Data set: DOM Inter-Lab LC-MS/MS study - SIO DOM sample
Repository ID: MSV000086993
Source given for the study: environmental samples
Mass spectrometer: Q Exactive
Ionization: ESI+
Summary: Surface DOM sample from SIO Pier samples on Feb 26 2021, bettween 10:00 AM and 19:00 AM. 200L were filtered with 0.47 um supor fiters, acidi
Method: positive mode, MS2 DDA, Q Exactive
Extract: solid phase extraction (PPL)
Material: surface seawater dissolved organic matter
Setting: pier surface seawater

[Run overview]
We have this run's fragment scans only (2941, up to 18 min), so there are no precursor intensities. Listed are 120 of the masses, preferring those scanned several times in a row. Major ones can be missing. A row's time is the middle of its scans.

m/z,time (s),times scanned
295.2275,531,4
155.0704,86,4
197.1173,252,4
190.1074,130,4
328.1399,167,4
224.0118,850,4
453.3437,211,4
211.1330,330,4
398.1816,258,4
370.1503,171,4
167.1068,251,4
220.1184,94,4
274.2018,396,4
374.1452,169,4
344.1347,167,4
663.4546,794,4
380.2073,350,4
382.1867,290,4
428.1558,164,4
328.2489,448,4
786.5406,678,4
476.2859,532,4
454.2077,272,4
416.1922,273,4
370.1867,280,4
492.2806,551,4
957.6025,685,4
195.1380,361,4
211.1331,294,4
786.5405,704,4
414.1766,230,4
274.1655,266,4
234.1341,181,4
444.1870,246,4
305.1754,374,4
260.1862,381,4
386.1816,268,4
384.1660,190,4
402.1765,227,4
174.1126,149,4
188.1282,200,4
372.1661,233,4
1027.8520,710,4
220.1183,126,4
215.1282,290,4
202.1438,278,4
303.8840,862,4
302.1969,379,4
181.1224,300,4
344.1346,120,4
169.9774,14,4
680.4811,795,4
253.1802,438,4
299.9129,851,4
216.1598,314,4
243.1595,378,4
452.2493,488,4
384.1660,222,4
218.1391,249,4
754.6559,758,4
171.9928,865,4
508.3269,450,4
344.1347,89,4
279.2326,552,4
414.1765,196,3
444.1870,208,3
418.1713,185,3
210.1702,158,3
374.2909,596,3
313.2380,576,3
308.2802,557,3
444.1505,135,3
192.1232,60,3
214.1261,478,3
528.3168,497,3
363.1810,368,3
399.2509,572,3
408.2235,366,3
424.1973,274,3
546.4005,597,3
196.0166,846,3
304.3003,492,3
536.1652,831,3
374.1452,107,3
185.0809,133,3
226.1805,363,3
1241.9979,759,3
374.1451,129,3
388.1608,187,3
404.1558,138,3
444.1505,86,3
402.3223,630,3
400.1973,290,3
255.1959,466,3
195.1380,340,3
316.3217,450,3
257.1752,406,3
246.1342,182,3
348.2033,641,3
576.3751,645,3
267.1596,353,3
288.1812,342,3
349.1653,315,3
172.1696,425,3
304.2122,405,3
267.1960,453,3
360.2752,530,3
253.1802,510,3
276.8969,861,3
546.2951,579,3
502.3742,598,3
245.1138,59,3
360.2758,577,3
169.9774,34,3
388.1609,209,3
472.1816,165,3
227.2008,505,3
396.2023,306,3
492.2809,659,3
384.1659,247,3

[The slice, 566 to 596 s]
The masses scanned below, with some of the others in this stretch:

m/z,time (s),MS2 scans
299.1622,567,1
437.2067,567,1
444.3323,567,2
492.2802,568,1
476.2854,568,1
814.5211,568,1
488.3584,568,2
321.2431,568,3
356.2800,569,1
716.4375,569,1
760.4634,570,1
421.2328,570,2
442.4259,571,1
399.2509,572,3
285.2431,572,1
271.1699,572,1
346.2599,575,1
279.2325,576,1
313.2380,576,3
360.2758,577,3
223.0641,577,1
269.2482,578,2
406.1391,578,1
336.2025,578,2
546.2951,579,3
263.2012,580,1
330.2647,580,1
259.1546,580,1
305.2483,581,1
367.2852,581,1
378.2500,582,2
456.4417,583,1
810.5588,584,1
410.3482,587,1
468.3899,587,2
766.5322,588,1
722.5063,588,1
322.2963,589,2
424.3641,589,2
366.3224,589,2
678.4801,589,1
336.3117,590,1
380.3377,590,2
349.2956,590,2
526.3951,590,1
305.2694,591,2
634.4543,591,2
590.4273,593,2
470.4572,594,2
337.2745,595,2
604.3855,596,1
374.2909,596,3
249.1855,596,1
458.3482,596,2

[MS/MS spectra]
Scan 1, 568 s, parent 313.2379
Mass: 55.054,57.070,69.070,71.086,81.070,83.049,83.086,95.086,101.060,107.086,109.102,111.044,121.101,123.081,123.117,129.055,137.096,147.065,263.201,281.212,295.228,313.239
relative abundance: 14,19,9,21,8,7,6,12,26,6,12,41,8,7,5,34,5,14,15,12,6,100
The ion is C18H33O4+. Confidence 1.00. Class: Fatty Acyls.
Annotated peaks:
55.054 = C4H7+
57.070 = C4H9+
69.070 = C5H9+
71.086 = C5H11+
81.070 = C6H9+
83.049 = C5H7O+
83.086 = C6H11+
95.086 = C7H11+
101.060 = C5H9O2+
107.086 = C8H11+
109.102 = C8H13+
111.044 = C6H7O2+
123.117 = C9H15+ (loss of C9H18O4)
129.055 = C6H9O3+ (loss of C12H24O)
137.096 = C9H13O+ (loss of C9H20O3)
147.065 = C6H11O4+ (loss of C12H22)
263.201 = C17H27O2+
281.212 = C17H29O3+ (loss of CH4O)
313.239 = C18H33O4+ precursor

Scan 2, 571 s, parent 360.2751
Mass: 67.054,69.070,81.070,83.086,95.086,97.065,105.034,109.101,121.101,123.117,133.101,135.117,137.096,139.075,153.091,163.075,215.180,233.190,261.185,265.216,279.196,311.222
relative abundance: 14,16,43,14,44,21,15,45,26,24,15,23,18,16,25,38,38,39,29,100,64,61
The ion is C19H38NO5+. Confidence 1.00.
Annotated peaks:
67.054 = C5H7+
69.070 = C5H9+
81.070 = C6H9+
83.086 = C6H11+
95.086 = C7H11+
97.065 = C6H9O+
105.034 = C7H5O+
109.101 = C8H13+
123.117 = C9H15+
133.101 = C10H13+
135.117 = C10H15+
137.096 = C9H13O+
139.075 = C8H11O2+
153.091 = C9H13O2+
163.075 = C10H11O2+
215.180 = C16H23+
233.190 = C16H25O+
261.185 = C17H25O2+
265.216 = C17H29O2+
279.196 = C17H27O3+
311.222 = C18H31O4+

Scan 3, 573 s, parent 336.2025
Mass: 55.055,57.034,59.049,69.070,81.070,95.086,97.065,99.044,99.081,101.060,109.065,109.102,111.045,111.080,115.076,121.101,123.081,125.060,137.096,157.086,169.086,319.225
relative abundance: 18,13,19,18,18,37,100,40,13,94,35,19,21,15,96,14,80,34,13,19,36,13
C15H30NO7+; most likely C15H26O7 as [M+NH4]+. No structure assigned. Confidence 0.88.
Annotated peaks:
55.055 = C4H7+
57.034 = C3H5O+
59.049 = C3H7O+
69.070 = C5H9+
81.070 = C6H9+
95.086 = C7H11+
97.065 = C6H9O+
99.044 = C5H7O2+
99.081 = C6H11O+
101.060 = C5H9O2+
109.065 = C7H9O+
109.102 = C8H13+
111.045 = C6H7O2+
111.080 = C7H11O+
115.076 = C6H11O2+
125.060 = C7H9O2+
137.096 = C9H13O+
157.086 = C8H13O3+ (loss of C7H17NO4)
169.086 = C9H13O3+

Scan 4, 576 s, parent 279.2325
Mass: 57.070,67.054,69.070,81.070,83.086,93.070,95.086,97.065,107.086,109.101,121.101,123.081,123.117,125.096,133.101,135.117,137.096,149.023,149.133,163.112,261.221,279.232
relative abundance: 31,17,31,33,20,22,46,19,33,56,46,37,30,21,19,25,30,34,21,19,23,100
The ion is C18H31O2+. Confidence 1.00.
Annotated peaks:
57.070 = C4H9+
67.054 = C5H7+
69.070 = C5H9+
81.070 = C6H9+ (loss of C12H22O2)
83.086 = C6H11+ (loss of C12H20O2)
93.070 = C7H9+ (loss of C11H22O2)
95.086 = C7H11+ (loss of C11H20O2)
97.065 = C6H9O+ (loss of C12H22O)
107.086 = C8H11+ (loss of C10H20O2)
109.101 = C8H13+ (loss of C10H18O2)
123.117 = C9H15+ (loss of C9H16O2)
125.096 = C8H13O+ (loss of C10H18O)
133.101 = C10H13+ (loss of C8H18O2)
135.117 = C10H15+ (loss of C8H16O2)
137.096 = C9H13O+ (loss of C9H18O)
149.133 = C11H17+ (loss of C7H14O2)
163.112 = C11H15O+ (loss of C7H16O)
261.221 = C18H29O+ (loss of H2O)
279.232 = C18H31O2+ precursor

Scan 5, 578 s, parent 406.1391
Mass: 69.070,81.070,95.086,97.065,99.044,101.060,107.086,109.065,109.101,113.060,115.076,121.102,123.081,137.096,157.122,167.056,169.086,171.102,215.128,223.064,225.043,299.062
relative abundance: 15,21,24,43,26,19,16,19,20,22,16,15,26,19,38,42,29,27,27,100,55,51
Small ions: 171.102 C9H15O3+, 157.122 C9H17O2+, 115.076 C6H11O2+, 113.060 C6H9O2+, 109.101 C8H13+, 109.065 C7H9O+, 107.086 C8H11+, 101.060 C5H9O2+, 99.044 C5H7O2+, 97.065 C6H9O+, 95.086 C7H11+, 81.070 C6H9+, 69.070 C5H9+.

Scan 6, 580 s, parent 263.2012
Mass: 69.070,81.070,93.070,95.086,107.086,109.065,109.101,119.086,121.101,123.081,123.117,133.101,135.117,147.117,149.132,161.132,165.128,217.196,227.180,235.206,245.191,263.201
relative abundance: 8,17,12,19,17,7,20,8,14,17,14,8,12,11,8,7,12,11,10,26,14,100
The ion is C17H27O2+. Confidence 1.00.
Annotated peaks:
69.070 = C5H9+ (loss of C12H18O2)
81.070 = C6H9+ (loss of C11H18O2)
93.070 = C7H9+ (loss of C10H18O2)
95.086 = C7H11+ (loss of C10H16O2)
107.086 = C8H11+ (loss of C9H16O2)
109.065 = C7H9O+ (loss of C10H18O)
109.101 = C8H13+ (loss of C9H14O2)
119.086 = C9H11+ (loss of C8H16O2)
123.117 = C9H15+ (loss of C8H12O2)
133.101 = C10H13+ (loss of C7H14O2)
135.117 = C10H15+ (loss of C7H12O2)
147.117 = C11H15+ (loss of C6H12O2)
149.132 = C11H17+ (loss of C6H10O2)
161.132 = C12H17+ (loss of C5H10O2)
165.128 = C11H17O+ (loss of C6H10O)
217.196 = C16H25+ (loss of CH2O2)
227.180 = C17H23+ (loss of 2 H2O)
235.206 = C16H27O+ (loss of CO)
245.191 = C17H25O+ (loss of H2O)
263.201 = C17H27O2+ precursor

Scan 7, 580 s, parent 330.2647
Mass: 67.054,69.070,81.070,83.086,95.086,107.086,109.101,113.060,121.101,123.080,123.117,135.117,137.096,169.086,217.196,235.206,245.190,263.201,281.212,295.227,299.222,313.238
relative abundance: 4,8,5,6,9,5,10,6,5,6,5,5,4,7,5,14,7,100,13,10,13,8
The ion is C18H36NO4+. Confidence 1.00.
Annotated peaks:
67.054 = C5H7+
69.070 = C5H9+
81.070 = C6H9+
83.086 = C6H11+
95.086 = C7H11+
107.086 = C8H11+
109.101 = C8H13+
113.060 = C6H9O2+
123.117 = C9H15+
135.117 = C10H15+
137.096 = C9H13O+
169.086 = C9H13O3+
217.196 = C16H25+
235.206 = C16H27O+
245.190 = C17H25O+
263.201 = C17H27O2+
281.212 = C17H29O3+
295.227 = C18H31O3+ (loss of H2O + NH3)
299.222 = C17H31O4+ (loss of CH5N)
313.238 = C18H33O4+ (loss of NH3)

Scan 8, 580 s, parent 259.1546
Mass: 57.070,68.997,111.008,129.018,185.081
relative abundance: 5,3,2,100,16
C13H23O5+; most likely C13H22O5 as [M+H]+. No structure assigned. Confidence 0.94. Class: Keto acids and derivatives.
Annotated peaks:
57.070 = C4H9+
129.018 = C5H5O4+ (loss of C8H18O)
185.081 = C9H13O4+ (loss of C4H10O)
Possible structures for C13H22O5 [M+H]+ (probability):
bis(2-methylpropyl) 3-oxopentanedioate, CC(C)COC(=O)CC(=O)CC(=O)OCC(C)C 13%
dibutyl 3-oxopentanedioate, CCCCOC(=O)CC(=O)CC(=O)OCCCC 8%
dibutyl 2-acetylpropanedioate, CCCCOC(=O)C(C(C)=O)C(=O)OCCCC 6%
bis(2-methylpropyl) 2-acetylpropanedioate, CC(=O)C(C(=O)OCC(C)C)C(=O)OCC(C)C 5%
none of these 68%

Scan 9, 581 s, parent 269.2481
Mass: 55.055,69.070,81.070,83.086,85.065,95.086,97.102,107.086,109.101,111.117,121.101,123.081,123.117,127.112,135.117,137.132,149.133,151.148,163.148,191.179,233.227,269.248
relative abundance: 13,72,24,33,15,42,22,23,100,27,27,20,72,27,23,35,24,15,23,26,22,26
C17H33O2+; most likely C17H32O2 as [M+H]+. No structure assigned. Confidence 0.85.
Annotated peaks:
55.055 = C4H7+
69.070 = C5H9+
81.070 = C6H9+ (loss of C11H24O2)
83.086 = C6H11+ (loss of C11H22O2)
85.065 = C5H9O+ (loss of C12H24O)
95.086 = C7H11+ (loss of C10H22O2)
97.102 = C7H13+ (loss of C10H20O2)
107.086 = C8H11+
109.101 = C8H13+ (loss of C9H20O2)
111.117 = C8H15+ (loss of C9H18O2)
123.117 = C9H15+ (loss of C8H18O2)
127.112 = C8H15O+ (loss of C9H18O)
135.117 = C10H15+
137.132 = C10H17+ (loss of C7H16O2)
151.148 = C11H19+ (loss of C6H14O2)
191.179 = C14H23+
233.227 = C17H29+ (loss of 2 H2O)
269.248 = C17H33O2+ precursor
Possible structures for C17H32O2 [M+H]+ (probability):
CC(O)CC1C(C)(O)CCC2C(C)(C)CCCC21C 16%
none of these 84%

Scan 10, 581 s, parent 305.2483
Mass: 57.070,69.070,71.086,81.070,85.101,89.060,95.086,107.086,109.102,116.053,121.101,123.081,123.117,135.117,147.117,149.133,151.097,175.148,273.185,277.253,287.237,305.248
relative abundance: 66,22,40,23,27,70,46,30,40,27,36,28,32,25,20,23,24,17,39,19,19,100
The ion is C20H33O2+. Confidence 1.00.
Annotated peaks:
57.070 = C4H9+
69.070 = C5H9+
71.086 = C5H11+
81.070 = C6H9+
85.101 = C6H13+
95.086 = C7H11+
107.086 = C8H11+ (loss of C12H22O2)
109.102 = C8H13+ (loss of C12H20O2)
123.117 = C9H15+ (loss of C11H18O2)
135.117 = C10H15+ (loss of C10H18O2)
147.117 = C11H15+ (loss of C9H18O2)
149.133 = C11H17+ (loss of C9H16O2)
175.148 = C13H19+ (loss of C7H14O2)
277.253 = C19H33O+ (loss of CO)
287.237 = C20H31O+ (loss of H2O)
305.248 = C20H33O2+ precursor

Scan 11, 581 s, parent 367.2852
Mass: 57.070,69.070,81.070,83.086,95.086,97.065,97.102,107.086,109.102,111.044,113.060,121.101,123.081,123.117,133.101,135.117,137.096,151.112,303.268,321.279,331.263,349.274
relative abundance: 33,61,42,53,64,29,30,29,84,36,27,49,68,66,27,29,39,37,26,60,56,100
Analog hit: 8-hydroxy-8-(3-octyloxiran-2-yl)octanoic acid | CCCCCCCCC1OC1C(O)CCCCCCC(=O)O | [M+H-H2O]+ | delta +70.0419 | +C4H6O. That gives C22H39O4+. Treat the relationship as a lead only.
Annotated peaks:
57.070 = C4H9+
69.070 = C5H9+
81.070 = C6H9+
83.086 = C6H11+
95.086 = C7H11+
97.065 = C6H9O+
97.102 = C7H13+
107.086 = C8H11+
109.102 = C8H13+
123.117 = C9H15+
135.117 = C10H15+
137.096 = C9H13O+
151.112 = C10H15O+
303.268 = C21H35O+ (loss of CH2O2 + H2O)
321.279 = C21H37O2+ (loss of CH2O2)
331.263 = C22H35O2+ (loss of 2 H2O)
349.274 = C22H37O3+ (loss of H2O)

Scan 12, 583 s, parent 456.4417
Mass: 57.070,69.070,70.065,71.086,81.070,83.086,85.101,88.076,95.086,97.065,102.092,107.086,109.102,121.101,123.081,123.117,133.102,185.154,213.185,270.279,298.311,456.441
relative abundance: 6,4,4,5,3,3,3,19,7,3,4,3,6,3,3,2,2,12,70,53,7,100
Best ion formula, uncertain: C28H58NO3+. Confidence 0.77.
Annotated peaks:
57.070 = C4H9+
69.070 = C5H9+
71.086 = C5H11+
81.070 = C6H9+
85.101 = C6H13+
95.086 = C7H11+
97.065 = C6H9O+
107.086 = C8H11+
109.102 = C8H13+
185.154 = C11H21O2+
213.185 = C13H25O2+
270.279 = C17H36NO+ (loss of C11H22O2)
298.311 = C19H40NO+ (loss of C9H18O2)
456.441 = C28H58NO3+ precursor

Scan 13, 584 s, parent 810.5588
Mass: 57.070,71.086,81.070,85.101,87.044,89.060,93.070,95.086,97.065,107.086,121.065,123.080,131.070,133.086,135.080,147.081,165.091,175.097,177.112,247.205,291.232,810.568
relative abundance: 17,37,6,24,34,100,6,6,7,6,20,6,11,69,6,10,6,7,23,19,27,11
Tentatively CCCCCCCCCc1ccc(OCCOCCOCCOCCOCCOCCOCCOCCOCCOCCOCCOCCOCCO)cc1 or a related isomer (C41H76O14, [M+NH4]+). Confidence 0.52.
Annotated peaks:
57.070 = C4H9+
71.086 = C5H11+
81.070 = C6H9+
85.101 = C6H13+
87.044 = C4H7O2+
89.060 = C4H9O2+
93.070 = C7H9+
95.086 = C7H11+
97.065 = C6H9O+
107.086 = C8H11+
121.065 = C8H9O+
131.070 = C6H11O3+
133.086 = C6H13O3+
135.080 = C9H11O+
147.081 = C10H11O+
165.091 = C10H13O2+
175.097 = C8H15O4+
177.112 = C8H17O4+
247.205 = C17H27O+
291.232 = C19H31O2+
810.568 = C41H80NO14+ precursor
Possible structures for C41H76O14 [M+NH4]+ (probability):
CCCCCCCCCc1ccc(OCCOCCOCCOCCOCCOCCOCCOCCOCCOCCOCCOCCOCCO)cc1 23%
CCCCCCC(C)(C)c1ccc(OCCOCCOCCOCCOCCOCCOCCOCCOCCOCCOCCOCCOCCO)cc1 5%
CCC(C)CCC(CC)c1ccc(OCCOCCOCCOCCOCCOCCOCCOCCOCCOCCOCCOCCOCCO)cc1 5%
CCCCCC(C)(CC)c1ccc(OCCOCCOCCOCCOCCOCCOCCOCCOCCOCCOCCOCCOCCO)cc1 3%
none of these 64%

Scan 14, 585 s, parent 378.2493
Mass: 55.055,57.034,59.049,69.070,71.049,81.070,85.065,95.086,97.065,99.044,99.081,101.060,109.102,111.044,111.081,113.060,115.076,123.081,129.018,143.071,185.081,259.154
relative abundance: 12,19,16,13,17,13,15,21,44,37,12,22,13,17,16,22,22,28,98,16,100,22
Best ion formula, uncertain: C18H36NO7+. Confidence 0.87.
Annotated peaks:
55.055 = C4H7+
57.034 = C3H5O+
59.049 = C3H7O+
69.070 = C5H9+
71.049 = C4H7O+
81.070 = C6H9+
85.065 = C5H9O+
95.086 = C7H11+
97.065 = C6H9O+
99.044 = C5H7O2+
99.081 = C6H11O+
101.060 = C5H9O2+
109.102 = C8H13+
111.044 = C6H7O2+
111.081 = C7H11O+
113.060 = C6H9O2+
115.076 = C6H11O2+
129.018 = C5H5O4+
143.071 = C7H11O3+
185.081 = C9H13O4+
259.154 = C13H23O5+ (loss of C5H13NO2)

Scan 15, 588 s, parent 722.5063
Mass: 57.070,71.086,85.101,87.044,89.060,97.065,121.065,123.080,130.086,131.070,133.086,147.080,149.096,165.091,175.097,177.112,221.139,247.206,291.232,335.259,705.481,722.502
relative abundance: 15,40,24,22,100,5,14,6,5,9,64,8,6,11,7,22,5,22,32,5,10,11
Tentatively CCCCCCCCCc1ccc(OCCOCCOCCOCCOCCOCCOCCOCCOCCOCCOCCO)cc1 or a related isomer (C37H68O12, [M+NH4]+). Confidence 0.52. Class: Phenol ethers.
Annotated peaks:
57.070 = C4H9+
71.086 = C5H11+
85.101 = C6H13+
87.044 = C4H7O2+
89.060 = C4H9O2+
97.065 = C6H9O+
121.065 = C8H9O+
131.070 = C6H11O3+
133.086 = C6H13O3+
147.080 = C10H11O+
149.096 = C10H13O+
165.091 = C10H13O2+
175.097 = C8H15O4+
177.112 = C8H17O4+
221.139 = C10H21O5+
247.206 = C17H27O+
291.232 = C19H31O2+
335.259 = C21H35O3+
705.481 = C37H69O12+ (loss of NH3)
722.502 = C37H72NO12+ precursor
Possible structures for C37H68O12 [M+NH4]+ (probability):
CCCCCCCCCc1ccc(OCCOCCOCCOCCOCCOCCOCCOCCOCCOCCOCCO)cc1 37%
CCCCCCC(C)(C)c1ccc(OCCOCCOCCOCCOCCOCCOCCOCCOCCOCCOCCO)cc1 11%
CCC(C)CCC(CC)c1ccc(OCCOCCOCCOCCOCCOCCOCCOCCOCCOCCOCCO)cc1 6%
none of these 46%

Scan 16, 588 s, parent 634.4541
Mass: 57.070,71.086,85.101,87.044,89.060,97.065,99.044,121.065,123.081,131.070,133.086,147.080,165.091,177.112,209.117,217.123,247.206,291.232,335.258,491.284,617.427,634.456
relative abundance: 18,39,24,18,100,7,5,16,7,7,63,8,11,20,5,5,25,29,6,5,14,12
C33H60O10, seen as [M+NH4]+. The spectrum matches Nonoxynol-9, CCCCCCCCCc1ccc(OCCOCCOCCOCCOCCOCCOCCOCCOCCO)cc1 (MSI level 2). Compound class: Benzenoids / Phenol ethers.
Annotated peaks:
57.070 = C4H9+ from *CCCC
71.086 = C5H11+ from *CCCCC
85.101 = C6H13+ from *CCCCCC
87.044 = C4H7O2+
89.060 = C4H9O2+ from *CCOCCO
121.065 = C8H9O+
131.070 = C6H11O3+
133.086 = C6H13O3+ from *CCOCCOCCO
147.080 = C10H11O+
165.091 = C10H13O2+
177.112 = C8H17O4+ from *CCOCCOCCOCCO
209.117 = C12H17O3+
247.206 = C17H27O+ from *CCOc1ccc(CCCCCCCCC)cc1
291.232 = C19H31O2+ from *CCOCCOc1ccc(CCCCCCCCC)cc1
335.258 = C21H35O3+ from *CCOCCOCCOc1ccc(CCCCCCCCC)cc1
491.284 = C24H43O10+ from *c1ccc(OCCOCCOCCOCCOCCOCCOCCOCCOCCO)cc1
617.427 = C33H61O10+ (loss of NH3)
634.456 = C33H64NO10+ precursor

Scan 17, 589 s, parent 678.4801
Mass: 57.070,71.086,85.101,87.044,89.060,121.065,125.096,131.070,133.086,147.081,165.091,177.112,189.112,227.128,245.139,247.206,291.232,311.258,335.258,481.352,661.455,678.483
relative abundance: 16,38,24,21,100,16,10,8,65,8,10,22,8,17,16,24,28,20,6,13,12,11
Tentatively CCCCCCCCCc1ccc(OCCOCCOCCOCCOCCOCCOCCOCCOCCOCCO)cc1 or a related isomer (C35H64O11, [M+NH4]+). Confidence 0.52.
Annotated peaks:
57.070 = C4H9+
71.086 = C5H11+
85.101 = C6H13+
87.044 = C4H7O2+
89.060 = C4H9O2+
121.065 = C8H9O+
125.096 = C8H13O+
131.070 = C6H11O3+
133.086 = C6H13O3+
147.081 = C10H11O+
165.091 = C10H13O2+
177.112 = C8H17O4+
189.112 = C9H17O4+
227.128 = C12H19O4+
245.139 = C12H21O5+
247.206 = C17H27O+
291.232 = C19H31O2+
311.258 = C19H35O3+
335.258 = C21H35O3+
661.455 = C35H65O11+ (loss of NH3)
678.483 = C35H68NO11+ precursor
Possible structures for C35H64O11 [M+NH4]+ (probability):
CCCCCCCCCc1ccc(OCCOCCOCCOCCOCCOCCOCCOCCOCCOCCO)cc1 17%
CCCCCCC(C)(C)c1ccc(OCCOCCOCCOCCOCCOCCOCCOCCOCCOCCO)cc1 14%
CC(C)CC(C)CC(C)c1ccc(OCCOCCOCCOCCOCCOCCOCCOCCOCCOCCO)cc1 6%
none of these 63%

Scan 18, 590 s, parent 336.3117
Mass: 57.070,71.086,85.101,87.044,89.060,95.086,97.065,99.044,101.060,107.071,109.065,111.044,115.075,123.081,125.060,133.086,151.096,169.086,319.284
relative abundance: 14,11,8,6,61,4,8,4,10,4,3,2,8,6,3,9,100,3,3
[M+NH4]+ of C18H38O4: Triethylene Glycol Monododecyl Ether, CCCCCCCCCCCCOCCOCCOCCO, or an isomer much like it. Confidence 0.94. Class: Organooxygen compounds.
Annotated peaks:
57.070 = C4H9+
71.086 = C5H11+
85.101 = C6H13+
87.044 = C4H7O2+
97.065 = C6H9O+
101.060 = C5H9O2+
115.075 = C6H11O2+
151.096 = C6H15O4+ (loss of C12H27N)
Possible structures for C18H38O4 [M+NH4]+ (probability):
Triethylene Glycol Monododecyl Ether, CCCCCCCCCCCCOCCOCCOCCO 38%
2-[2-[2-(10-methylundecoxy)ethoxy]ethoxy]ethanol, CC(C)CCCCCCCCCOCCOCCOCCO 3%
none of these 59%

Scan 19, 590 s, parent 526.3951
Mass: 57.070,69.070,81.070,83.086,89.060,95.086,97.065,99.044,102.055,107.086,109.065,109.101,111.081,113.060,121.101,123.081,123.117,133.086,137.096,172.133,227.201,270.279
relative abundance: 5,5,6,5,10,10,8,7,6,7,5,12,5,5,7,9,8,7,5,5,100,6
Best ion formula, uncertain: C26H56NO9+. Confidence 0.58.
Annotated peaks:
57.070 = C4H9+
69.070 = C5H9+
81.070 = C6H9+
83.086 = C6H11+
89.060 = C4H9O2+
95.086 = C7H11+
97.065 = C6H9O+
99.044 = C5H7O2+
107.086 = C8H11+
109.065 = C7H9O+
109.101 = C8H13+
111.081 = C7H11O+
113.060 = C6H9O2+
123.117 = C9H15+
133.086 = C6H13O3+
137.096 = C9H13O+
172.133 = C9H18NO2+
227.201 = C14H27O2+
270.279 = C17H36NO+
Possible structures for C26H52O9 [M+NH4]+ (probability):
CCCCCCCCCCCC(=O)OCCOCCOCCOCCOCCOCCOCCO 31%
none of these 69%

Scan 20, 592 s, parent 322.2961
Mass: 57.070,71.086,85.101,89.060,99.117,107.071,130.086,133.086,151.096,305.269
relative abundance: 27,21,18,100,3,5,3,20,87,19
[M+NH4]+ of C17H36O4; probably 2-[2-(2-undecoxyethoxy)ethoxy]ethanol, CCCCCCCCCCCOCCOCCOCCO or a near isomer. Confidence 0.72. Class: Organooxygen compounds.
Annotated peaks:
57.070 = C4H9+
71.086 = C5H11+
85.101 = C6H13+
107.071 = C4H11O3+
151.096 = C6H15O4+ (loss of C11H25N)
305.269 = C17H37O4+ (loss of NH3)

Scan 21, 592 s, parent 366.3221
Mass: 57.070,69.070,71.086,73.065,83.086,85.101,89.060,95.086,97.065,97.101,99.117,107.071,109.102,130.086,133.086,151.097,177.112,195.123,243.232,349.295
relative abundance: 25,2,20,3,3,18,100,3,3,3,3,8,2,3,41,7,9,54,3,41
C19H44NO5+; most likely C19H40O5 as [M+NH4]+. No structure assigned. Confidence 0.99. Class: Organooxygen compounds.
Annotated peaks:
57.070 = C4H9+
71.086 = C5H11+
85.101 = C6H13+
107.071 = C4H11O3+
151.097 = C6H15O4+
195.123 = C8H19O5+ (loss of C11H25N)
349.295 = C19H41O5+ (loss of NH3)
Possible structures for C19H40O5 [M+NH4]+ (probability):
2-[2-[2-(2-undecoxyethoxy)ethoxy]ethoxy]ethanol, CCCCCCCCCCCOCCOCCOCCOCCO 50%
2-[2-[2-[2-(9-methyldecoxy)ethoxy]ethoxy]ethoxy]ethanol, CC(C)CCCCCCCCOCCOCCOCCOCCO 4%
none of these 46%

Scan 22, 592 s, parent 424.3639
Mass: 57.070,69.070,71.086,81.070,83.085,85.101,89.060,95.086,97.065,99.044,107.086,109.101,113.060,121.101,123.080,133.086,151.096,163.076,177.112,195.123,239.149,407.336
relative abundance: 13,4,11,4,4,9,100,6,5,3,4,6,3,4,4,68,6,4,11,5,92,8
[M+NH4]+ of C22H46O6; probably Laureth-5, CCCCCCCCCCCCOCCOCCOCCOCCOCCO or a near isomer. Confidence 0.75. Class: Organooxygen compounds.
Annotated peaks:
57.070 = C4H9+
69.070 = C5H9+
71.086 = C5H11+
85.101 = C6H13+
95.086 = C7H11+
97.065 = C6H9O+
109.101 = C8H13+
151.096 = C6H15O4+
195.123 = C8H19O5+
239.149 = C10H23O6+ (loss of C12H27N)
407.336 = C22H47O6+ (loss of NH3)
Possible structures for C22H46O6 [M+NH4]+ (probability):
Laureth-5, CCCCCCCCCCCCOCCOCCOCCOCCOCCO 47%
CCCCCCCCCCC(C)OCCOCCOCCOCCOCCO 17%
CCCCCCCCCC(CC)OCCOCCOCCOCCOCCO 9%
CCCCCCCC(CCCC)OCCOCCOCCOCCOCCO 4%
none of these 23%

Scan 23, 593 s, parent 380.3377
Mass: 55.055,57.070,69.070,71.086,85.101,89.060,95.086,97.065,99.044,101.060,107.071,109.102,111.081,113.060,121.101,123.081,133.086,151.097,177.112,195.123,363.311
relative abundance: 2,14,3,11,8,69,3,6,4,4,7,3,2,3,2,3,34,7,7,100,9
[M+NH4]+ of C20H42O5; probably 3,6,9,12-Tetraoxatetracosan-1-ol, CCCCCCCCCCCCOCCOCCOCCOCCO or a near isomer. Confidence 0.75. Class: Organooxygen compounds.
Annotated peaks:
57.070 = C4H9+
71.086 = C5H11+
85.101 = C6H13+
97.065 = C6H9O+
99.044 = C5H7O2+
107.071 = C4H11O3+
151.097 = C6H15O4+
195.123 = C8H19O5+ (loss of C12H27N)
363.311 = C20H43O5+ (loss of NH3)

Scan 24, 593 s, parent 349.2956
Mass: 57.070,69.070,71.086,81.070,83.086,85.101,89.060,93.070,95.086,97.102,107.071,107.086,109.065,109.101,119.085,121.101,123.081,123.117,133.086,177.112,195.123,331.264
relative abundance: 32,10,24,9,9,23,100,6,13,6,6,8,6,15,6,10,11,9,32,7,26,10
Appears at about the same time as scan 21, and together they fit one molecule, C19H40O5, as [M+NH4]+ there and [M+H]+ here. Tentatively 2-[2-[2-(2-undecoxyethoxy)ethoxy]ethoxy]ethanol, CCCCCCCCCCCOCCOCCOCCOCCO or a related isomer (C19H40O5, [M+H]+). Confidence 0.51. Class: Organooxygen compounds.
Annotated peaks:
57.070 = C4H9+
69.070 = C5H9+
71.086 = C5H11+
81.070 = C6H9+
83.086 = C6H11+
85.101 = C6H13+
93.070 = C7H9+
95.086 = C7H11+
97.102 = C7H13+
107.071 = C4H11O3+
107.086 = C8H11+
109.065 = C7H9O+
109.101 = C8H13+
119.085 = C9H11+
123.117 = C9H15+
195.123 = C8H19O5+ (loss of C11H22)

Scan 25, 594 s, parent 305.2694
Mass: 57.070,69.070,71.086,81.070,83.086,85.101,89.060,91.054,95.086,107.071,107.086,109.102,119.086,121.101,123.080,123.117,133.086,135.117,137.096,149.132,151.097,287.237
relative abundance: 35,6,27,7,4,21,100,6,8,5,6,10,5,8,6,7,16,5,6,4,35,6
Appears at about the same time as scan 20, and together they fit one molecule, C17H36O4, as [M+NH4]+ there and [M+H]+ here. Tentatively 2-[2-(2-undecoxyethoxy)ethoxy]ethanol, CCCCCCCCCCCOCCOCCOCCO or a related isomer (C17H36O4, [M+H]+). Confidence 0.61. Class: Organooxygen compounds.
Annotated peaks:
57.070 = C4H9+
69.070 = C5H9+
71.086 = C5H11+
81.070 = C6H9+
83.086 = C6H11+
85.101 = C6H13+
91.054 = C7H7+
95.086 = C7H11+
107.071 = C4H11O3+ (loss of C13H26O)
107.086 = C8H11+
109.102 = C8H13+
119.086 = C9H11+
123.117 = C9H15+
135.117 = C10H15+
137.096 = C9H13O+
149.132 = C11H17+
151.097 = C6H15O4+ (loss of C11H22)

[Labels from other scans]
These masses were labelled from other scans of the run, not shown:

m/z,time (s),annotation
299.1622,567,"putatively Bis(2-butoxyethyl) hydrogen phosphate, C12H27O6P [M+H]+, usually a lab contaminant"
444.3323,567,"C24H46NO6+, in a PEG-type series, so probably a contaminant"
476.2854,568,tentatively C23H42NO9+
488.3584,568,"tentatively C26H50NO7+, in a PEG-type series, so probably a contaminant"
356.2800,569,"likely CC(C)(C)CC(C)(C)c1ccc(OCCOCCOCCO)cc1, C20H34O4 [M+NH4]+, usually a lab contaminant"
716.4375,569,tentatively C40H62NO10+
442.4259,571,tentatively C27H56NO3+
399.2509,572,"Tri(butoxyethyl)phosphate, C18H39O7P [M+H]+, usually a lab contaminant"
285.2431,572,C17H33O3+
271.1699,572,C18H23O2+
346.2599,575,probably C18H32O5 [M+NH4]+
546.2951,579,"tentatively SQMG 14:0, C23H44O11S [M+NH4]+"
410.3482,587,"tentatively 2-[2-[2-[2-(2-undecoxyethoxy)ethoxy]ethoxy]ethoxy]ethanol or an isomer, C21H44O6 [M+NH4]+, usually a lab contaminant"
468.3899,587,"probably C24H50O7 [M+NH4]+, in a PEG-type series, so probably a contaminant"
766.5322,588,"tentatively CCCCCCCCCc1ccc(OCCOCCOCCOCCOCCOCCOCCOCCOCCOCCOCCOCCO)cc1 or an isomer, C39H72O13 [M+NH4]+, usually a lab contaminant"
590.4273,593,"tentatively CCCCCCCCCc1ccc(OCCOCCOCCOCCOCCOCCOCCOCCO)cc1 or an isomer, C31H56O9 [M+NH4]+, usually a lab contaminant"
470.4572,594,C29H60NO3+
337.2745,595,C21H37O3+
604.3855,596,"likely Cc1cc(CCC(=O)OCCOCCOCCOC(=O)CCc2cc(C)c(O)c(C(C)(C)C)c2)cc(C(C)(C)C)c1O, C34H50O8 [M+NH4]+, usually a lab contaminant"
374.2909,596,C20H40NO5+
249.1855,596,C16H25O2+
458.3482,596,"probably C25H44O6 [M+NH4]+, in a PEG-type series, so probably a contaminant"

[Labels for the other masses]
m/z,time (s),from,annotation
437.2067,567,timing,"probably [M+K]+ of the molecule that gives 399.2509 (Tri(butoxyethyl)phosphate), usually a lab contaminant"
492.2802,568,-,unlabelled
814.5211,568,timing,"probably [2M+NH4]+ of the molecule that gives 399.2509 (Tri(butoxyethyl)phosphate), usually a lab contaminant"
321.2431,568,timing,"probably [M+H-H2O]+ of the molecule that gives 356.2800 (likely CC(C)(C)CC(C)(C)c1ccc(OCCOCCOCCO)cc1), usually a lab contaminant"
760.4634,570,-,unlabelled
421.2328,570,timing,"probably [M+Na]+ of the molecule that gives 399.2509 (Tri(butoxyethyl)phosphate), usually a lab contaminant"
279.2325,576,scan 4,C18H31O2+
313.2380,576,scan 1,C18H33O4+
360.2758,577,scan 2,C19H38NO5+
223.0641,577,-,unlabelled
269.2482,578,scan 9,probably C17H32O2 [M+H]+
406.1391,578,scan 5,unlabelled
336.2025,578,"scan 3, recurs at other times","probably C15H26O7 [M+NH4]+ (perhaps background, or a peak's tail)"
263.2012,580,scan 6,C17H27O2+
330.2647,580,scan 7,C18H36NO4+
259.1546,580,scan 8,probably C13H22O5 [M+H]+
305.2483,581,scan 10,C20H33O2+
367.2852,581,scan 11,C22H39O4+
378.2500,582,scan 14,tentatively C18H36NO7+
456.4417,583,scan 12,tentatively C28H58NO3+
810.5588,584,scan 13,"tentatively CCCCCCCCCc1ccc(OCCOCCOCCOCCOCCOCCOCCOCCOCCOCCOCCOCCOCCO)cc1 or an isomer, C41H76O14 [M+NH4]+, usually a lab contaminant"
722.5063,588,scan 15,"tentatively CCCCCCCCCc1ccc(OCCOCCOCCOCCOCCOCCOCCOCCOCCOCCOCCO)cc1 or an isomer, C37H68O12 [M+NH4]+, usually a lab contaminant"
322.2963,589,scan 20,"likely 2-[2-(2-undecoxyethoxy)ethoxy]ethanol or an isomer, C17H36O4 [M+NH4]+, usually a lab contaminant"
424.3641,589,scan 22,"likely Laureth-5 or an isomer, C22H46O6 [M+NH4]+, usually a lab contaminant"
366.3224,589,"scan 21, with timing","probably [M+NH4]+ of the molecule that gives 349.2956 (C19H40O5), usually a lab contaminant"
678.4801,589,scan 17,"tentatively CCCCCCCCCc1ccc(OCCOCCOCCOCCOCCOCCOCCOCCOCCOCCO)cc1 or an isomer, C35H64O11 [M+NH4]+, usually a lab contaminant"
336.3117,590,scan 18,"Triethylene Glycol Monododecyl Ether or an isomer, C18H38O4 [M+NH4]+, usually a lab contaminant"
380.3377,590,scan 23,"likely 3,6,9,12-Tetraoxatetracosan-1-ol or an isomer, C20H42O5 [M+NH4]+, usually a lab contaminant"
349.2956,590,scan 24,"tentatively 2-[2-[2-(2-undecoxyethoxy)ethoxy]ethoxy]ethanol or an isomer, C19H40O5 [M+H]+, usually a lab contaminant"
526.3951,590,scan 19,tentatively C26H56NO9+
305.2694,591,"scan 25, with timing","probably [M+H]+ of the molecule that gives 322.2963 (likely 2-[2-(2-undecoxyethoxy)ethoxy]ethanol or an isomer), usually a lab contaminant"
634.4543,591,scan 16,"putatively Nonoxynol-9, C33H60O10 [M+NH4]+, usually a lab contaminant"

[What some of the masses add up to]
- At 569 s, 2 masses probably come from one molecule, likely CC(C)(C)CC(C)(C)c1ccc(OCCOCCOCCO)cc1 (C20H34O4), usually a lab contaminant: 356.2800 [M+NH4]+ and 321.2431 [M+H-H2O]+.
- At 572 s, 4 masses probably come from one molecule, Tri(butoxyethyl)phosphate (C18H39O7P), usually a lab contaminant: 399.2509 [M+H]+, 421.2328 [M+Na]+, 437.2067 [M+K]+ and 814.5211 [2M+NH4]+.
- At 589 s, 2 masses probably come from one molecule, likely 2-[2-(2-undecoxyethoxy)ethoxy]ethanol or an isomer (C17H36O4), usually a lab contaminant: 322.2963 [M+NH4]+ and 305.2694 [M+H]+.
- At 590 s, 2 masses probably come from one molecule, tentatively 2-[2-[2-(2-undecoxyethoxy)ethoxy]ethoxy]ethanol or an isomer (C19H40O5), usually a lab contaminant: 349.2956 [M+H]+ and 366.3224 [M+NH4]+.